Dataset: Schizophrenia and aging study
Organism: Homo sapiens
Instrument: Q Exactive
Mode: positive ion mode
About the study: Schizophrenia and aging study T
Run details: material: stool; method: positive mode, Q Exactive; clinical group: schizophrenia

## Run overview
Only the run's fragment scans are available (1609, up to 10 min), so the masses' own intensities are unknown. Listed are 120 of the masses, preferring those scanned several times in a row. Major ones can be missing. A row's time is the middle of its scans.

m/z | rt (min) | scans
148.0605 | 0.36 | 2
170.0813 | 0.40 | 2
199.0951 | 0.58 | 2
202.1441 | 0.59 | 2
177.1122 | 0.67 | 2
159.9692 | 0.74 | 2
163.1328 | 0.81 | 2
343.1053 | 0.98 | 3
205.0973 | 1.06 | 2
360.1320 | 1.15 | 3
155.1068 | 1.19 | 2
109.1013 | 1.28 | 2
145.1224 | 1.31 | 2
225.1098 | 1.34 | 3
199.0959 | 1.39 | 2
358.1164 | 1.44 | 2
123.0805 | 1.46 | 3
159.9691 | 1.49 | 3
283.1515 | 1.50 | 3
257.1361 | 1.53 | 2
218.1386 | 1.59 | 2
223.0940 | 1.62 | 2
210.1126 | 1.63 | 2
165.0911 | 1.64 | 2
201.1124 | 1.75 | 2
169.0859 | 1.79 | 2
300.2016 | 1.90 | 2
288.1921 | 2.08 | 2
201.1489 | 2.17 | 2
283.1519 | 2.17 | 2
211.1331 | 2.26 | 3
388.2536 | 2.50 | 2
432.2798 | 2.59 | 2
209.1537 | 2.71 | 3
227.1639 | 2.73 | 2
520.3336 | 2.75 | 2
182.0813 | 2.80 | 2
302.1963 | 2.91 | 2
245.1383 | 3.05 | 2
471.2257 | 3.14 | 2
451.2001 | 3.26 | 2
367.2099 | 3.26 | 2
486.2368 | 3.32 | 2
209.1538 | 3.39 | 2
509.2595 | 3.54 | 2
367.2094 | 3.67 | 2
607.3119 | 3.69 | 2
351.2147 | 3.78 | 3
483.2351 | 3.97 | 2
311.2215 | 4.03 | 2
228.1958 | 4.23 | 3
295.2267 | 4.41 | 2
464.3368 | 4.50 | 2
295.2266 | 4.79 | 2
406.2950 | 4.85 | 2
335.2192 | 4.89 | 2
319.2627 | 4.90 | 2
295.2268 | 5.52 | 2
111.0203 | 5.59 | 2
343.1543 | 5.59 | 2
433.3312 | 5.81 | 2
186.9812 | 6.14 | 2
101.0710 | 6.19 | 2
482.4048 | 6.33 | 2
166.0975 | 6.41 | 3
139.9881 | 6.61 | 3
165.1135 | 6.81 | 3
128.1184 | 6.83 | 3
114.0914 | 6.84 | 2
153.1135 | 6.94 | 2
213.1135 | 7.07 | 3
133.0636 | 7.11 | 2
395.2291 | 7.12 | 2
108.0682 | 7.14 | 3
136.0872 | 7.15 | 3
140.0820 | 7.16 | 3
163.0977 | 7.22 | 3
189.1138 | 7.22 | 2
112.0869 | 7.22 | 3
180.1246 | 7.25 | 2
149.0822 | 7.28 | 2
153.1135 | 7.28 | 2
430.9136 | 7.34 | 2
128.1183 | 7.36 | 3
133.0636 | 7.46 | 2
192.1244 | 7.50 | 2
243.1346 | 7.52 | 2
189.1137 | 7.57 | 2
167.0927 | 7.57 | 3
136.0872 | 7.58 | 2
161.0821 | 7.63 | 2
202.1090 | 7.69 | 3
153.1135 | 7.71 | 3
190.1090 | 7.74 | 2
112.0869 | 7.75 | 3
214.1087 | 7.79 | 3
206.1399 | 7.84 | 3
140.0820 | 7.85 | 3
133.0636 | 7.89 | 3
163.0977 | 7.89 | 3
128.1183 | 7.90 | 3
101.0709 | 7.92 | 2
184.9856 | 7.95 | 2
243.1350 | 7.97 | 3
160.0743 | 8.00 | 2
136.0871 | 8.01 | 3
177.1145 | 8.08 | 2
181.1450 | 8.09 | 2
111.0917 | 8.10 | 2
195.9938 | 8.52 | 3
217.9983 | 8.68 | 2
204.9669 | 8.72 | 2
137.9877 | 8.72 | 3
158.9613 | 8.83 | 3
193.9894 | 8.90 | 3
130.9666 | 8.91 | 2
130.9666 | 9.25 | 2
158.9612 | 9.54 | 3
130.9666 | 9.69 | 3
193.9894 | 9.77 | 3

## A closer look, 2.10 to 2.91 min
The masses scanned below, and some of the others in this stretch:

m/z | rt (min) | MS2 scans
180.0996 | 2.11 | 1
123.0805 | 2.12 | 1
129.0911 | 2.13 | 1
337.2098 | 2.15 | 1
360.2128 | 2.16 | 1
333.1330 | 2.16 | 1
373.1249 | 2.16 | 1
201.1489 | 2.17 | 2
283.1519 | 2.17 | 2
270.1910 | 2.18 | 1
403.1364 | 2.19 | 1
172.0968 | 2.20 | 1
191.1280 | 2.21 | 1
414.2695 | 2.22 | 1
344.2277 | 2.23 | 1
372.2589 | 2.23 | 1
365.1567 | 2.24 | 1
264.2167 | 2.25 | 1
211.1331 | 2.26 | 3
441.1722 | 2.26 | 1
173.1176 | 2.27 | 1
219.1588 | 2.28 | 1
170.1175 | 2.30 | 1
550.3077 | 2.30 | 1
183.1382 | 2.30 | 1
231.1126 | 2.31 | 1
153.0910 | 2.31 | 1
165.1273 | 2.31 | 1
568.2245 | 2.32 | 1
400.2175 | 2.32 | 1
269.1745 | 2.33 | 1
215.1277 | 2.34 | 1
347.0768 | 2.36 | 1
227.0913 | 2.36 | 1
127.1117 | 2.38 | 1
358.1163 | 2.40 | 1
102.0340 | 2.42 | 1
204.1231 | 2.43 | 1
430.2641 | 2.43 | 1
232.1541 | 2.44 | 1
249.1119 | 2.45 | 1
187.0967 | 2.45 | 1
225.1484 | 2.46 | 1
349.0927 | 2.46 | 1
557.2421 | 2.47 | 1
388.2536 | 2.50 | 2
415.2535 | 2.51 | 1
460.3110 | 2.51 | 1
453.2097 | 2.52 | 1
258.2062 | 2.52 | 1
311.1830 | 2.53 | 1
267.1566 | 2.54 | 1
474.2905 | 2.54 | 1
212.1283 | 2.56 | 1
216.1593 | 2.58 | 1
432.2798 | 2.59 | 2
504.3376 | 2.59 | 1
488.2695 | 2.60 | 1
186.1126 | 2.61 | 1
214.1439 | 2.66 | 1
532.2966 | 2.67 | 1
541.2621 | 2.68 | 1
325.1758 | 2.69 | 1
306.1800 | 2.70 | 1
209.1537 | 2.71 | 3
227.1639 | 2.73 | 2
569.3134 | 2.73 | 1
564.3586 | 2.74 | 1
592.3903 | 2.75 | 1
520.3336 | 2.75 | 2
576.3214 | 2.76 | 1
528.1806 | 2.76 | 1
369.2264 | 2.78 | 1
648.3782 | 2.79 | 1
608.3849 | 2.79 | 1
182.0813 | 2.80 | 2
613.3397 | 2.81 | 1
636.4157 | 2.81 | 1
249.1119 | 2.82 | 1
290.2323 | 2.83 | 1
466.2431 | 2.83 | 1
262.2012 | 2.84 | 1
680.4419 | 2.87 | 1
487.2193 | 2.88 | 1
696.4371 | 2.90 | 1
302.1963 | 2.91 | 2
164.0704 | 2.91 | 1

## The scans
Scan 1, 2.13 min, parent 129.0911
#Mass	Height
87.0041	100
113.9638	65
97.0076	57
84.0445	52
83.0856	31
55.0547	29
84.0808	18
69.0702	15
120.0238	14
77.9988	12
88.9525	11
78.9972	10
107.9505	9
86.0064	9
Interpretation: Losses from the precursor: CH2O2 to 83.0856, C2H4O2 to 69.0702. Small ions: 84.0808 C5H10N+, 84.0445 C4H6NO+, 83.0856 C6H11+, 69.0702 C5H9+, 55.0547 C4H7+. Commonly read as 84.0808 (lysine or pipecolate immonium), 84.0445 (glutamate or glutamine fragment), though other structures fit.

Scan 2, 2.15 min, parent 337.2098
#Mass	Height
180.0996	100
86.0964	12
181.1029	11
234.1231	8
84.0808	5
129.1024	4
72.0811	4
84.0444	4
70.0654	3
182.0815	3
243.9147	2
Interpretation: Small ions: 86.0964 C5H12N+, 84.0808 C5H10N+.

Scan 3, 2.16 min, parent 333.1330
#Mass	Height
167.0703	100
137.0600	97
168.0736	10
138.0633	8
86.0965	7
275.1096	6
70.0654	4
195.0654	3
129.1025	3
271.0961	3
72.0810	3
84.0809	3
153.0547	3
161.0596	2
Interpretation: Ion formula C18H21O6+; adduct and structure open.
Annotated peaks: 137.0600 = C8H9O2+ loss of C10H12O4 | 167.0703 = C9H11O3+ loss of C9H10O3

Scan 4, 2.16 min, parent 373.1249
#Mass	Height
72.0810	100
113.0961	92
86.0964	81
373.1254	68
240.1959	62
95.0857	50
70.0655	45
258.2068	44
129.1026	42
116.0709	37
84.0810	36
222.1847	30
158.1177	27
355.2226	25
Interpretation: Formula candidates: C16H25N2O4S2+ 0.09. Small ions: 158.1177 C8H16NO2+, 129.1026 C6H13N2O+, 116.0709 C5H10NO2+, 113.0961 C7H13O+, 95.0857 C7H11+, 86.0964 C5H12N+, 84.0810 C5H10N+, 72.0810 C4H10N+, 70.0655 C4H8N+. Commonly read as 86.0964 (leucine or isoleucine immonium), 84.0810 (lysine or pipecolate immonium), 70.0655 (proline immonium), though other structures fit.

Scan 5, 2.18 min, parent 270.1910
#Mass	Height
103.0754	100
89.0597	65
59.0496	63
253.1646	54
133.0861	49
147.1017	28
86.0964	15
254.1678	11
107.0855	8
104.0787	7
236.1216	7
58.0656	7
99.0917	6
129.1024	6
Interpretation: Likely 2,5,8,11,14-Pentaoxahexadecan-16-ol, COCCOCCOCCOCCOCCO (C11H24O6, [M+NH4]+).
Ranked candidates for C11H24O6 [M+NH4]+: 2,5,8,11,14-Pentaoxahexadecan-16-ol, COCCOCCOCCOCCOCCO (0.87) | other (0.13)
Annotated peaks: 59.0496 = C3H7O+ | 89.0597 = C4H9O2+ | 103.0754 = C5H11O2+ | 107.0855 = C8H11+ | 133.0861 = C6H13O3+ | 147.1017 = C7H15O3+ | 253.1646 = C11H25O6+ loss of NH3

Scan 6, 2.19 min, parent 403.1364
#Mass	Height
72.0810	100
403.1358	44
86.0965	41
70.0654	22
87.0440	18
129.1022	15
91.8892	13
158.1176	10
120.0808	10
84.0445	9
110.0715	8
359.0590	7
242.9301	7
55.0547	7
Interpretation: Small ions: 158.1176 C8H16NO2+, 129.1022 C6H13N2O+, 120.0808 C8H10N+, 110.0715 C5H8N3+, 87.0440 C4H7O2+, 86.0965 C5H12N+, 84.0445 C4H6NO+, 72.0810 C4H10N+, 70.0654 C4H8N+. Commonly read as 86.0965 (leucine or isoleucine immonium), 70.0654 (proline immonium), though other structures fit.

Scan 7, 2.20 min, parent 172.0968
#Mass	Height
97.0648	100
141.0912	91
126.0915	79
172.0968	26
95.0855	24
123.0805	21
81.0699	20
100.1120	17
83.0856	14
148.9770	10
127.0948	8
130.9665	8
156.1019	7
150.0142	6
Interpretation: Likely formula C8H13NO3 ([M+H]+, ion C8H14NO3+).
Annotated peaks: 81.0699 = C6H9+ loss of C2H5NO3 | 83.0856 = C6H11+ loss of C2H3NO3 | 95.0855 = C7H11+ loss of CH3NO3 | 97.0648 = C6H9O+ loss of C2H5NO2 | 100.1120 = C6H14N+ loss of C2O3 | 126.0915 = C7H12NO+ loss of CH2O2 | 172.0968 = C8H14NO3+ (precursor)

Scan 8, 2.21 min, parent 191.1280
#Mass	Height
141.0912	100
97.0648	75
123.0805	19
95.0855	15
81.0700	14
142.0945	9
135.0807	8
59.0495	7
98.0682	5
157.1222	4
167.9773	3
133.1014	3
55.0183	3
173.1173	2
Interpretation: Likely formula C9H18O4 ([M+H]+, ion C9H19O4+).
Ranked candidates for C9H18O4 [M+H]+: 2-(methoxymethyl)-4,6-dimethyloxane-3,5-diol, COCC1OC(C)C(O)C(C)C1O (0.04) | methyl (6S)-6,8-dihydroxyoctanoate, COC(=O)CCCCC(O)CCO (0.04) | 2-(methoxymethyl)-5,6-dimethyloxane-3,4-diol, COCC1OC(C)C(C)C(O)C1O (0.04) | other (0.88)
Annotated peaks: 59.0495 = C3H7O+ loss of C6H12O3 | 81.0700 = C6H9+ | 95.0855 = C7H11+ | 97.0648 = C6H9O+ | 123.0805 = C8H11O+ | 141.0912 = C8H13O2+

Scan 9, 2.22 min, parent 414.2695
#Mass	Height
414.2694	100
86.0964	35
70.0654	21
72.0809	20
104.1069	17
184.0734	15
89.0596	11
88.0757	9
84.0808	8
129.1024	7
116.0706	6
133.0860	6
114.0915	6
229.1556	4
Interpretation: Formula candidates: C18H40NO9+ 0.60. Under C18H40NO9+: peaks explained: 133.0860 C6H13O3+, 89.0596 C4H9O2+.

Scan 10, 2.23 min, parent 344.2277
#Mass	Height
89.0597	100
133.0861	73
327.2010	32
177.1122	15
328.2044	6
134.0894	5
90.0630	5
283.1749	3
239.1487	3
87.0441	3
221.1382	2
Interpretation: [M+NH4]+ of C14H30O8: heptaethylene glycol, OCCOCCOCCOCCOCCOCCOCCO.
Ranked candidates for C14H30O8 [M+NH4]+: heptaethylene glycol, OCCOCCOCCOCCOCCOCCOCCO (0.96) | other (0.04)
Annotated peaks: 89.0597 = C4H9O2+ | 133.0861 = C6H13O3+ | 177.1122 = C8H17O4+ | 327.2010 = C14H31O8+ loss of NH3

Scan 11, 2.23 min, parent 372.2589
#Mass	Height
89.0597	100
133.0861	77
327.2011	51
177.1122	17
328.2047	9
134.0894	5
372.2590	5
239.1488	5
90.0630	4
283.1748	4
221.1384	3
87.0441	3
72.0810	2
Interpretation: Likely formula C16H34O8 ([M+NH4]+, ion C16H38NO8+).
Ranked candidates for C16H34O8 [M+NH4]+: CCOCCOCCOCCOCCOCCOCCOCCO (0.20) | other (0.80)
Annotated peaks: 89.0597 = C4H9O2+ | 133.0861 = C6H13O3+ | 177.1122 = C8H17O4+ | 239.1488 = C10H23O6+ loss of C6H15NO2 | 327.2011 = C14H31O8+ loss of C2H7N | 372.2590 = C16H38NO8+ (precursor)

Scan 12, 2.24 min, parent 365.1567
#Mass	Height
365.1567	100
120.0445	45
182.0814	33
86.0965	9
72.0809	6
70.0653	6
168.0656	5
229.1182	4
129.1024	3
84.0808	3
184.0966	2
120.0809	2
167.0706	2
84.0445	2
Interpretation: Appears at about the same time as scan 10, and together they fit one molecule, C14H30O8, as [M+NH4]+ there and [M+K]+ here. From this scan alone: Formula candidates: C15H21N6O5+ 0.61. Top candidate: [M+H]+ of C15H20N6O5. Under C15H21N6O5+: fragments: 229.1182 C10H17N2O4+, 184.0966 C9H14NO3+, 182.0814 C9H12NO3+, 168.0656 C8H10NO3+, 167.0706 C9H11O3+, 129.1024 C6H13N2O+, 120.0809 C8H10N+, 120.0445 C7H6NO+, 86.0965 C5H12N+, 84.0808 C5H10N+, 72.0809 C4H10N+, 70.0653 C4H8N+.

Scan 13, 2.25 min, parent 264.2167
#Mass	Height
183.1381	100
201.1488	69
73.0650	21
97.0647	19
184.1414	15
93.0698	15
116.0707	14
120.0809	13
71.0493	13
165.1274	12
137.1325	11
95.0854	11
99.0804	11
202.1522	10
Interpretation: Likely formula C13H26O4 ([M+NH4]+, ion C13H30NO4+).
Annotated peaks: 71.0493 = C4H7O+ | 73.0650 = C4H9O+ loss of C9H21NO3 | 93.0698 = C7H9+ | 95.0854 = C7H11+ | 97.0647 = C6H9O+ | 99.0804 = C6H11O+ | 137.1325 = C10H17+ | 165.1274 = C11H17O+ | 183.1381 = C11H19O2+ | 201.1488 = C11H21O3+

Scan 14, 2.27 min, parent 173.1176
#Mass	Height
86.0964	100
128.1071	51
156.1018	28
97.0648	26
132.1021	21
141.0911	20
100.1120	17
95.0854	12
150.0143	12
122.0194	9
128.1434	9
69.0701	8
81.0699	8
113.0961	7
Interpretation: Losses from the precursor: CH4O to 141.0911. Small ions: 141.0911 C8H13O2+, 132.1021 C6H14NO2+, 128.1071 C7H14NO+, 113.0961 C7H13O+, 100.1120 C6H14N+, 97.0648 C6H9O+, 95.0854 C7H11+, 81.0699 C6H9+, 69.0701 C5H9+.

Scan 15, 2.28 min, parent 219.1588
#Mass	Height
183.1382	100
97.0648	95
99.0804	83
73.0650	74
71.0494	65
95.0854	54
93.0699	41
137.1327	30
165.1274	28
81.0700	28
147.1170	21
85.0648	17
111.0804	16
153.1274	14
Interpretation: Losses from the precursor: 2 H2O to 183.1382, 3 H2O to 165.1274. Small ions: 153.1274 C10H17O+, 99.0804 C6H11O+, 85.0648 C5H9O+, 73.0650 C4H9O+, 71.0494 C4H7O+.

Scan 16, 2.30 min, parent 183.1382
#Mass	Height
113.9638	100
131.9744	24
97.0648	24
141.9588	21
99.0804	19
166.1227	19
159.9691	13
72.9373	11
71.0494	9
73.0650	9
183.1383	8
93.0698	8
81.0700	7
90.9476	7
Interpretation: Ion formula C11H19O2+; adduct and structure open. This ion alone may not settle the call. Much of the strong signal is not assigned to this ion.

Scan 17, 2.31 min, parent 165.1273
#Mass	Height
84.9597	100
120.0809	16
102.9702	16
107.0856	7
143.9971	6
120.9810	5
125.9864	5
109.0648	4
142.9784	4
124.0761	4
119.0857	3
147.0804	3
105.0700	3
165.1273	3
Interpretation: Small ions: 120.0809 C8H10N+, 107.0856 C8H11+. Commonly read as 120.0809 (phenylalanine immonium), though other structures fit.

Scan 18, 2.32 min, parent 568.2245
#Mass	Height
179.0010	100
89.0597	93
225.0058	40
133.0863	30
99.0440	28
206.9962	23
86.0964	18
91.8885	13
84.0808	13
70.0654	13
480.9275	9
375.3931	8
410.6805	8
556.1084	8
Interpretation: Small ions: 133.0863 C6H13O3+, 99.0440 C5H7O2+, 89.0597 C4H9O2+, 86.0964 C5H12N+, 84.0808 C5H10N+, 70.0654 C4H8N+. Commonly read as 133.0863 (polyethylene glycol unit), 89.0597 (polyethylene glycol unit), 86.0964 (leucine or isoleucine immonium), though other structures fit.

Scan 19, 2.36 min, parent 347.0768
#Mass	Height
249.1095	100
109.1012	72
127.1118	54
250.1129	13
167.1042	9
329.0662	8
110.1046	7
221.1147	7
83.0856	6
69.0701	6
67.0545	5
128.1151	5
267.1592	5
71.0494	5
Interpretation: Likely formula C12H20O8S ([M+Na]+, ion C12H20NaO8S+).
Annotated peaks: 67.0545 = C5H7+ | 69.0701 = C5H9+ | 71.0494 = C4H7O+ | 83.0856 = C6H11+ | 109.1012 = C8H13+ | 127.1118 = C8H15O+ | 167.1042 = C8H16NaO2+ loss of C4H4O6S | 221.1147 = C11H18NaO3+ loss of CH2O5S | 249.1095 = C12H18NaO4+ loss of H2O4S | 329.0662 = C12H18NaO7S+ loss of H2O

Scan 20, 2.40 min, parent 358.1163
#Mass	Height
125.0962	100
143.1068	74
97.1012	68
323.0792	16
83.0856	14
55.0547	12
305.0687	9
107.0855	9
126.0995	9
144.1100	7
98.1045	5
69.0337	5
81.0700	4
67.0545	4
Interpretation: Tentative composition C16H21KN3O4+. This ion alone may not settle the call.
Annotated peaks: 55.0547 = C4H7+ | 67.0545 = C5H7+ | 69.0337 = C4H5O+ | 81.0700 = C6H9+ | 83.0856 = C6H11+ | 97.1012 = C7H13+ | 107.0855 = C8H11+ | 125.0962 = C8H13O+ | 143.1068 = C8H15O2+ | 305.0687 = C16H14KN2O2+ loss of 2 H2O + NH3 | 323.0792 = C16H16KN2O3+ loss of H2O + NH3

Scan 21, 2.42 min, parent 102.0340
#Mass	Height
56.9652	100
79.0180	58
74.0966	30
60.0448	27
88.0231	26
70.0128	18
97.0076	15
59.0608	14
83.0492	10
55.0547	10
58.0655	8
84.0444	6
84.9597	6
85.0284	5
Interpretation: Unknown.

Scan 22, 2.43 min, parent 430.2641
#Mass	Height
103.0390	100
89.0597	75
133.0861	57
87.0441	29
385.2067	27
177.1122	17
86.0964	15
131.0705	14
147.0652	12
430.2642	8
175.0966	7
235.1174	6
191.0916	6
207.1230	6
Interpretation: Tentatively CCOC(=O)COCCOCCOCCOCCOCCOCCOCCO (C18H36O10, [M+NH4]+).
Ranked candidates for C18H36O10 [M+NH4]+: CCOC(=O)COCCOCCOCCOCCOCCOCCOCCO (0.67) | COC(=O)CCOCCOCCOCCOCCOCCOCCOCCO (0.05) | other (0.28)
Annotated peaks: 87.0441 = C4H7O2+ | 89.0597 = C4H9O2+ | 103.0390 = C4H7O3+ | 131.0705 = C6H11O3+ | 133.0861 = C6H13O3+ | 147.0652 = C6H11O4+ | 175.0966 = C8H15O4+ | 177.1122 = C8H17O4+ | 191.0916 = C8H15O5+ | 207.1230 = C9H19O5+ | 235.1174 = C10H19O6+ | 385.2067 = C16H33O10+ loss of C2H7N | 430.2642 = C18H40NO10+ (precursor)

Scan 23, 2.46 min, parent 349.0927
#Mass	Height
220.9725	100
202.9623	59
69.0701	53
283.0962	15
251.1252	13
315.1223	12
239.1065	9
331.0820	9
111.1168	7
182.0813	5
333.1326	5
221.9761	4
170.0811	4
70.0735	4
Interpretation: Likely formula C12H22O8S ([M+Na]+, ion C12H22NaO8S+).
Annotated peaks: 69.0701 = C5H9+ | 111.1168 = C8H15+ | 202.9623 = C4H4NaO6S+ loss of C8H18O2 | 220.9725 = C4H6NaO7S+ loss of C8H16O | 251.1252 = C12H20NaO4+ loss of H2O4S | 331.0820 = C12H20NaO7S+ loss of H2O

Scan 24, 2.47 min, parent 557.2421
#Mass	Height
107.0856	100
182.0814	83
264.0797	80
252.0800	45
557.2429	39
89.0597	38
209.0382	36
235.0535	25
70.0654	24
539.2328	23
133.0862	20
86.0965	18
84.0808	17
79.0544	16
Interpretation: Tentative composition C28H37N4O6S+.
Ranked candidates for C28H36N4O6S [M+H]+: O=C1C2C3CCC(C3O)C2C(=O)N1CC1CCC(O)CC1CN1CCN(C2=NS(=O)(=O)c3ccccc32)CC1 (in silico) (0.08) | O=C1C2C3CCC(O)(C3O)C2C(=O)N1CC1CCCCC1CN1CCN(C2=NS(=O)(=O)c3ccccc32)CC1 (in silico) (0.03) | other (0.89)
Annotated peaks: 70.0654 = C4H8N+ | 79.0544 = C6H7+ | 84.0808 = C5H10N+ | 86.0965 = C5H12N+ | 107.0856 = C8H11+ | 182.0814 = C9H12NO3+ | 264.0797 = C12H14N3O2S+ | 539.2328 = C28H35N4O5S+ loss of H2O | 557.2429 = C28H37N4O6S+ (precursor)

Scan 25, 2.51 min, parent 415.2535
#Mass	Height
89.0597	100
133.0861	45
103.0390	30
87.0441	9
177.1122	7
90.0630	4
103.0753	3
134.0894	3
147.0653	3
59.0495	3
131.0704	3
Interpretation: Likely Nonaethylene glycol, OCCOCCOCCOCCOCCOCCOCCOCCOCCO (C18H38O10, [M+H]+).
Ranked candidates for C18H38O10 [M+H]+: Nonaethylene glycol, OCCOCCOCCOCCOCCOCCOCCOCCOCCO (0.81) | other (0.19)
Annotated peaks: 87.0441 = C4H7O2+ | 89.0597 = C4H9O2+ | 103.0390 = C4H7O3+ | 133.0861 = C6H13O3+ | 177.1122 = C8H17O4+

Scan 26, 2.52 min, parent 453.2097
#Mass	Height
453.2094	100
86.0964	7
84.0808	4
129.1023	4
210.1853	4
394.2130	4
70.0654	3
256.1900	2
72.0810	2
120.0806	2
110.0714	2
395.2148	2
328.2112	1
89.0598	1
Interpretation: Elutes with scan 25, and together they fit one molecule, C18H38O10, as [M+H]+ there and [M+K]+ here. From this scan alone: Small ions: 129.1023 C6H13N2O+, 120.0806 C8H10N+, 110.0714 C5H8N3+, 89.0598 C4H9O2+, 86.0964 C5H12N+, 84.0808 C5H10N+, 72.0810 C4H10N+, 70.0654 C4H8N+. Commonly read as 120.0806 (phenylalanine immonium), 110.0714 (histidine immonium), 89.0598 (polyethylene glycol unit), though other structures fit.

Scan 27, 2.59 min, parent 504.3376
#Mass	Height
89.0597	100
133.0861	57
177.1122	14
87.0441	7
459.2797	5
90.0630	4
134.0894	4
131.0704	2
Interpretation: Tentatively CCOCCOCCOCCOCCOCCOCCOCCOCCOCCOCCO (C22H46O11, [M+NH4]+).
Ranked candidates for C22H46O11 [M+NH4]+: CCOCCOCCOCCOCCOCCOCCOCCOCCOCCOCCO (0.64) | OCCOCCOCCOCCOCCCCOCCOCCOCCOCCOCCO (0.03) | other (0.33)
Annotated peaks: 87.0441 = C4H7O2+ | 89.0597 = C4H9O2+ | 133.0861 = C6H13O3+ | 177.1122 = C8H17O4+ | 459.2797 = C20H43O11+ loss of C2H7N

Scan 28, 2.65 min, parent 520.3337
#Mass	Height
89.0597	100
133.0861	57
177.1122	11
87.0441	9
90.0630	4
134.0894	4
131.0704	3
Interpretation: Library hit: undecaethylene glycol; C22H46O12; [M+NH4]+; OCCOCCOCCOCCOCCOCCOCCOCCOCCOCCOCCO.
Annotated peaks: 87.0441 = C4H7O2+ | 89.0597 = C4H9O2+ | 131.0704 = C6H11O3+ | 133.0861 = C6H13O3+ | 177.1122 = C8H17O4+

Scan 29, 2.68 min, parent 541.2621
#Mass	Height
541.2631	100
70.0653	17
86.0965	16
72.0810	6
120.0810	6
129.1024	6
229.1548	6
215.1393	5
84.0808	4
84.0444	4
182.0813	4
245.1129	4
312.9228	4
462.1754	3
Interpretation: Appears at about the same time as scan 28, and the two masses fit one molecule, C22H46O12, as [M+NH4]+ there and [M+K]+ here. Going by this scan only: Small ions: 129.1024 C6H13N2O+, 120.0810 C8H10N+, 86.0965 C5H12N+, 84.0808 C5H10N+, 84.0444 C4H6NO+, 72.0810 C4H10N+, 70.0653 C4H8N+. Commonly read as 120.0810 (phenylalanine immonium), 86.0965 (leucine or isoleucine immonium), 84.0808 (lysine or pipecolate immonium), though other structures fit.

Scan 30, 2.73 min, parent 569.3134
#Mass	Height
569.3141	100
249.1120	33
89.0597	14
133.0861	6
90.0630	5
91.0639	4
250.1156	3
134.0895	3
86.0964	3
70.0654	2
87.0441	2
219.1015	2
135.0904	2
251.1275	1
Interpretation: Likely dodecaethylene glycol, OCCOCCOCCOCCOCCOCCOCCOCCOCCOCCOCCOCCO (C24H50O13, [M+Na]+). Class: Organooxygen compounds. This ion alone may not settle the call.
Annotated peaks: 87.0441 = C4H7O2+ | 89.0597 = C4H9O2+ | 133.0861 = C6H13O3+ | 219.1015 = C13H15O3+ | 249.1120 = C14H17O4+ | 251.1275 = C14H19O4+ | 569.3141 = C24H50NaO13+ (precursor)

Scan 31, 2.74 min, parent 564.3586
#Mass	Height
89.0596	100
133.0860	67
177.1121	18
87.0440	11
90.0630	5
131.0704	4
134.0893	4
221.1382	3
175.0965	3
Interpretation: Elutes with scan 30, and the two masses fit one molecule, C24H50O13, as [M+Na]+ there and [M+NH4]+ here. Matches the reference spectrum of dodecaethylene glycol. Formula C24H50O13, ion [M+NH4]+, structure OCCOCCOCCOCCOCCOCCOCCOCCOCCOCCOCCOCCO.
Annotated peaks: 87.0440 = C4H7O2+ | 89.0596 = C4H9O2+ | 131.0704 = C6H11O3+ | 133.0860 = C6H13O3+ | 175.0965 = C8H15O4+ | 177.1121 = C8H17O4+ | 221.1382 = C10H21O5+

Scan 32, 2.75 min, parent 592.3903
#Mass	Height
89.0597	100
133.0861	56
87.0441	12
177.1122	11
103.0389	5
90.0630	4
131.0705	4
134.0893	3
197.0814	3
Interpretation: Likely formula C26H54O13 ([M+NH4]+, ion C26H58NO13+). Class: Organooxygen compounds.
Ranked candidates for C26H54O13 [M+NH4]+: CCOCCOCCOCCOCCOCCOCCOCCOCCOCCOCCOCCOCCO (0.43) | OCCOCCOCCOCCOCCOCCCCOCCOCCOCCOCCOCCOCCO (0.05) | other (0.52)
Annotated peaks: 87.0441 = C4H7O2+ | 89.0597 = C4H9O2+ | 103.0389 = C4H7O3+ | 133.0861 = C6H13O3+ | 177.1122 = C8H17O4+

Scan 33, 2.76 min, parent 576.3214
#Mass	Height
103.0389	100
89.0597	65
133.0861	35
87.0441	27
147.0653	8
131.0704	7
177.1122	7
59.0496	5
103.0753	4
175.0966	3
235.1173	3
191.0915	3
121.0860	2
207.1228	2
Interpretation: Likely formula C24H46O14 ([M+NH4]+, ion C24H50NO14+).
Ranked candidates for C24H46O14 [M+NH4]+: COC(=O)CCOCCOCCOCCOCCOCCOCCOCCOCCOCCOCC(=O)O (0.27) | O=CCOCCOCCOCCOCCOCCOCCOCCOCCOCCOCCOCC(=O)O (0.14) | CC(=O)OCCOCCOCCOCCOCCOCCOCCOCCOCCOCCOCC(=O)O (0.14) | COC(=O)COCCOCCOCCOCCOCCOCCOCCOCCOCCOCC(=O)OC (0.04) | other (0.41)
Annotated peaks: 59.0496 = C3H7O+ | 87.0441 = C4H7O2+ | 89.0597 = C4H9O2+ | 103.0389 = C4H7O3+ | 131.0704 = C6H11O3+ | 133.0861 = C6H13O3+ | 147.0653 = C6H11O4+ | 177.1122 = C8H17O4+

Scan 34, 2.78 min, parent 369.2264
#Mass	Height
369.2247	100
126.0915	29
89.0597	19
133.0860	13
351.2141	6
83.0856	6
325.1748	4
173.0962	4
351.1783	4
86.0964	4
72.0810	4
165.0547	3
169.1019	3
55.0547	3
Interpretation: Small ions: 133.0860 C6H13O3+, 126.0915 C7H12NO+, 89.0597 C4H9O2+, 86.0964 C5H12N+, 83.0856 C6H11+, 72.0810 C4H10N+, 55.0547 C4H7+. Commonly read as 133.0860 (polyethylene glycol unit), 89.0597 (polyethylene glycol unit), though other structures fit.

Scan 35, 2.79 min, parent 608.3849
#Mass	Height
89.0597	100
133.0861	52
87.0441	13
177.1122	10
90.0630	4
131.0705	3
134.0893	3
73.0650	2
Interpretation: C26H54O14, [M+NH4]+: HO-PEG13-OH or an isomer (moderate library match). OCCOCCOCCOCCOCCOCCOCCOCCOCCOCCOCCOCCOCCO.
Annotated peaks: 73.0650 = C4H9O+ | 87.0441 = C4H7O2+ | 89.0597 = C4H9O2+ | 133.0861 = C6H13O3+ | 177.1122 = C8H17O4+

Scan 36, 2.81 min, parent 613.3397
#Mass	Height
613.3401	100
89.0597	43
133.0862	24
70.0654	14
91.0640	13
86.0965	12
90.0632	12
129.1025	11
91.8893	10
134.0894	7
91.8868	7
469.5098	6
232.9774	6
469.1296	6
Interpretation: Elutes with scan 35, and together they fit one molecule, C26H54O14, as [M+NH4]+ there and [M+Na]+ here. Going by this scan only: Small ions: 133.0862 C6H13O3+, 129.1025 C6H13N2O+, 89.0597 C4H9O2+, 86.0965 C5H12N+, 70.0654 C4H8N+. Commonly read as 133.0862 (polyethylene glycol unit), 89.0597 (polyethylene glycol unit), 86.0965 (leucine or isoleucine immonium), though other structures fit.

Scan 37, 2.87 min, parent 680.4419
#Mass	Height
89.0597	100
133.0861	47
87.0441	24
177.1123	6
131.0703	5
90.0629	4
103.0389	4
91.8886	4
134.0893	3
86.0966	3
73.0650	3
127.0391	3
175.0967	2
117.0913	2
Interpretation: Likely formula C30H62O15 ([M+NH4]+, ion C30H66NO15+). Class: Organooxygen compounds.
Ranked candidates for C30H62O15 [M+NH4]+: CCOCCOCCOCCOCCOCCOCCOCCOCCOCCOCCOCCOCCOCCOCCO (0.43) | OCCOCCOCCOCCOCCOCCOCCCCOCCOCCOCCOCCOCCOCCOCCO (0.17) | other (0.40)
Annotated peaks: 87.0441 = C4H7O2+ | 89.0597 = C4H9O2+ | 103.0389 = C4H7O3+ | 131.0703 = C6H11O3+ | 133.0861 = C6H13O3+ | 177.1123 = C8H17O4+

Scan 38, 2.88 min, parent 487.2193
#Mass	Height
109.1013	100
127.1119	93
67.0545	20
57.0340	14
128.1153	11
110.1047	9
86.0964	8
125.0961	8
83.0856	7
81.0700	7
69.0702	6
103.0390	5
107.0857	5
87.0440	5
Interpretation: Small ions: 127.1119 C8H15O+, 125.0961 C8H13O+, 109.1013 C8H13+, 103.0390 C4H7O3+, 86.0964 C5H12N+, 83.0856 C6H11+, 81.0700 C6H9+, 69.0702 C5H9+, 67.0545 C5H7+, 57.0340 C3H5O+.

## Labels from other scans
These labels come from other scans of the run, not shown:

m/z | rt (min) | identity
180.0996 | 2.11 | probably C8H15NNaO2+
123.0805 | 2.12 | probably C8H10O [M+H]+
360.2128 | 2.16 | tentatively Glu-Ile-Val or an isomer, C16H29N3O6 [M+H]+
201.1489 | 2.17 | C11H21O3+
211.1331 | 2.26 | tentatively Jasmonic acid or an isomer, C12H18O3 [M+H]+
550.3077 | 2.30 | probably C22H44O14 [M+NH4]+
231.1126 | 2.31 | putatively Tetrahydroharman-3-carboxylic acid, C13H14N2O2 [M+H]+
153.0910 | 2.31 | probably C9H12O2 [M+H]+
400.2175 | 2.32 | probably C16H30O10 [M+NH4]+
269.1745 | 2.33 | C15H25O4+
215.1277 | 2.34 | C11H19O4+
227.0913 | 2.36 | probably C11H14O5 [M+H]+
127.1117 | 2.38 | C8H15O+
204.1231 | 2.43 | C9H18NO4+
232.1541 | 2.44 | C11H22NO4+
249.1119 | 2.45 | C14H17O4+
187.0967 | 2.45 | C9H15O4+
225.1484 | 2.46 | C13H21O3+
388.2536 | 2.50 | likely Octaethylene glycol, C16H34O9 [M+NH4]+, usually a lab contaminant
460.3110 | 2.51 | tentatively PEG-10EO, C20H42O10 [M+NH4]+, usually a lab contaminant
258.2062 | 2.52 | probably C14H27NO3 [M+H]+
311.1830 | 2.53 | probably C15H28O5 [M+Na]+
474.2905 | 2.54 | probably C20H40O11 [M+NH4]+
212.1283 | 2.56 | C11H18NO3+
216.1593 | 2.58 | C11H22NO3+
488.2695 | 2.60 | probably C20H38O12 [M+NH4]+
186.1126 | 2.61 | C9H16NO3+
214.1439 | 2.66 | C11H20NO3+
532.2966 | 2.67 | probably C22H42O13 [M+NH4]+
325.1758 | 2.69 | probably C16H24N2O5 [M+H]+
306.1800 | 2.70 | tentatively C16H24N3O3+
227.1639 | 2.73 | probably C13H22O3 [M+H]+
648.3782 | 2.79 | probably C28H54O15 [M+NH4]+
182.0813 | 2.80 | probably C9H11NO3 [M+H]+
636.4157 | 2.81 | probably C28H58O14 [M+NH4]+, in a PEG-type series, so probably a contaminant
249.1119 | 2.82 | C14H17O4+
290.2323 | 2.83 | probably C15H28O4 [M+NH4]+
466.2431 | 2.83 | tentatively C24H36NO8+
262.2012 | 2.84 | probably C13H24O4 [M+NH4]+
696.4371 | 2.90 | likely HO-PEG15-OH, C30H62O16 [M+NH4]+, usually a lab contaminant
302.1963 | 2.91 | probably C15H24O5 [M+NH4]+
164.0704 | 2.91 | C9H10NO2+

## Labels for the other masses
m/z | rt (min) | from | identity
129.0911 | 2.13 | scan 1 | no label
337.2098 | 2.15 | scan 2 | no label
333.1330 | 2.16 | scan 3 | C18H21O6+
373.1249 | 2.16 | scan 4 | no label
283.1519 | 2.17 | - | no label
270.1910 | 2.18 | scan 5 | likely 2,5,8,11,14-Pentaoxahexadecan-16-ol, C11H24O6 [M+NH4]+, usually a lab contaminant
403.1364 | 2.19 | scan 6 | no label
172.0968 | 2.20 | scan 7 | probably C8H13NO3 [M+H]+
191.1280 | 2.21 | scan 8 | probably C9H18O4 [M+H]+
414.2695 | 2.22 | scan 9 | no label
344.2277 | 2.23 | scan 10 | heptaethylene glycol, C14H30O8 [M+NH4]+, usually a lab contaminant
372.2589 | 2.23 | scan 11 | probably C16H34O8 [M+NH4]+
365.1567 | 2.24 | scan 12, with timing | probably [M+K]+ of the molecule that gives 344.2277 (heptaethylene glycol), usually a lab contaminant
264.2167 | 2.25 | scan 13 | probably C13H26O4 [M+NH4]+
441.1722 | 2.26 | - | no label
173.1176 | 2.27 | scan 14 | no label
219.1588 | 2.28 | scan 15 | no label
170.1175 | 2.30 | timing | probably [M+NH4]+ of the molecule that gives 153.0910 (C9H12O2)
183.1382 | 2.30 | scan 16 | probably C11H19O2+ (the spectrum may be mixed)
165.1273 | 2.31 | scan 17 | no label
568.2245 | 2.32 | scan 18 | no label
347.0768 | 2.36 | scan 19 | probably C12H20O8S [M+Na]+
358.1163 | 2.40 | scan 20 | tentatively C16H21KN3O4+
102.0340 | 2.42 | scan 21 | no label
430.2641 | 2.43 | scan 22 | tentatively CCOC(=O)COCCOCCOCCOCCOCCOCCOCCO, C18H36O10 [M+NH4]+, usually a lab contaminant
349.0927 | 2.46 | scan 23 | probably C12H22O8S [M+Na]+
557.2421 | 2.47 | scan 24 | tentatively C28H37N4O6S+
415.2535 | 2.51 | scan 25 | likely Nonaethylene glycol, C18H38O10 [M+H]+, usually a lab contaminant
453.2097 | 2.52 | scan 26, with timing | probably [M+K]+ of the molecule that gives 415.2535 (likely Nonaethylene glycol), usually a lab contaminant
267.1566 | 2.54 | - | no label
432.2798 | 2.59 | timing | probably [M+NH4]+ of the molecule that gives 415.2535 (likely Nonaethylene glycol), usually a lab contaminant
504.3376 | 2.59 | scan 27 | tentatively CCOCCOCCOCCOCCOCCOCCOCCOCCOCCOCCO, C22H46O11 [M+NH4]+, usually a lab contaminant
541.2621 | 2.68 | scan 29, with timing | probably [M+K]+ of the molecule that gives 520.3336 (putatively undecaethylene glycol), usually a lab contaminant
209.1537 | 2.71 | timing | probably [M+H-H2O]+ of the molecule that gives 227.1639 (C13H22O3)
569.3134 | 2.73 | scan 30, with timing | probably [M+Na]+ of the molecule that gives 564.3586 (putatively dodecaethylene glycol), usually a lab contaminant
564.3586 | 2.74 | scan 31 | putatively dodecaethylene glycol, C24H50O13 [M+NH4]+, usually a lab contaminant
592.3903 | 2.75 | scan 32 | probably C26H54O13 [M+NH4]+, in a PEG-type series, so probably a contaminant
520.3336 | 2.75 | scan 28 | putatively undecaethylene glycol, C22H46O12 [M+NH4]+, usually a lab contaminant
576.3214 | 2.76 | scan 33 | probably C24H46O14 [M+NH4]+
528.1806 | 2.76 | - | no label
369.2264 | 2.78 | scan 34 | no label
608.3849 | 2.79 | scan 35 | tentatively HO-PEG13-OH or an isomer, C26H54O14 [M+NH4]+, usually a lab contaminant
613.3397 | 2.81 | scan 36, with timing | probably [M+Na]+ of the molecule that gives 608.3849 (tentatively HO-PEG13-OH or an isomer), usually a lab contaminant
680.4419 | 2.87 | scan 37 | probably C30H62O15 [M+NH4]+, in a PEG-type series, so probably a contaminant
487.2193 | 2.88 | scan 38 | no label

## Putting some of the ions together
- At 2.23 min, 2 masses probably come from one molecule, heptaethylene glycol (C14H30O8), usually a lab contaminant: 344.2277 [M+NH4]+ and 365.1567 [M+K]+.
- At 2.31 min, 2 masses probably come from one molecule, C9H12O2: 153.0910 [M+H]+ and 170.1175 [M+NH4]+.
- At 2.51 min, 3 masses probably come from one molecule, likely Nonaethylene glycol (C18H38O10), usually a lab contaminant: 415.2535 [M+H]+, 432.2798 [M+NH4]+ and 453.2097 [M+K]+.
- At 2.73 min, 2 masses probably come from one molecule, C13H22O3: 227.1639 [M+H]+ and 209.1537 [M+H-H2O]+.
- At 2.74 min, 2 masses probably come from one molecule, putatively dodecaethylene glycol (C24H50O13), usually a lab contaminant: 564.3586 [M+NH4]+ and 569.3134 [M+Na]+.
- At 2.75 min, 2 masses probably come from one molecule, putatively undecaethylene glycol (C22H46O12), usually a lab contaminant: 520.3336 [M+NH4]+ and 541.2621 [M+K]+.
- At 2.79 min, 2 masses probably come from one molecule, tentatively HO-PEG13-OH or an isomer (C26H54O14), usually a lab contaminant: 608.3849 [M+NH4]+ and 613.3397 [M+Na]+.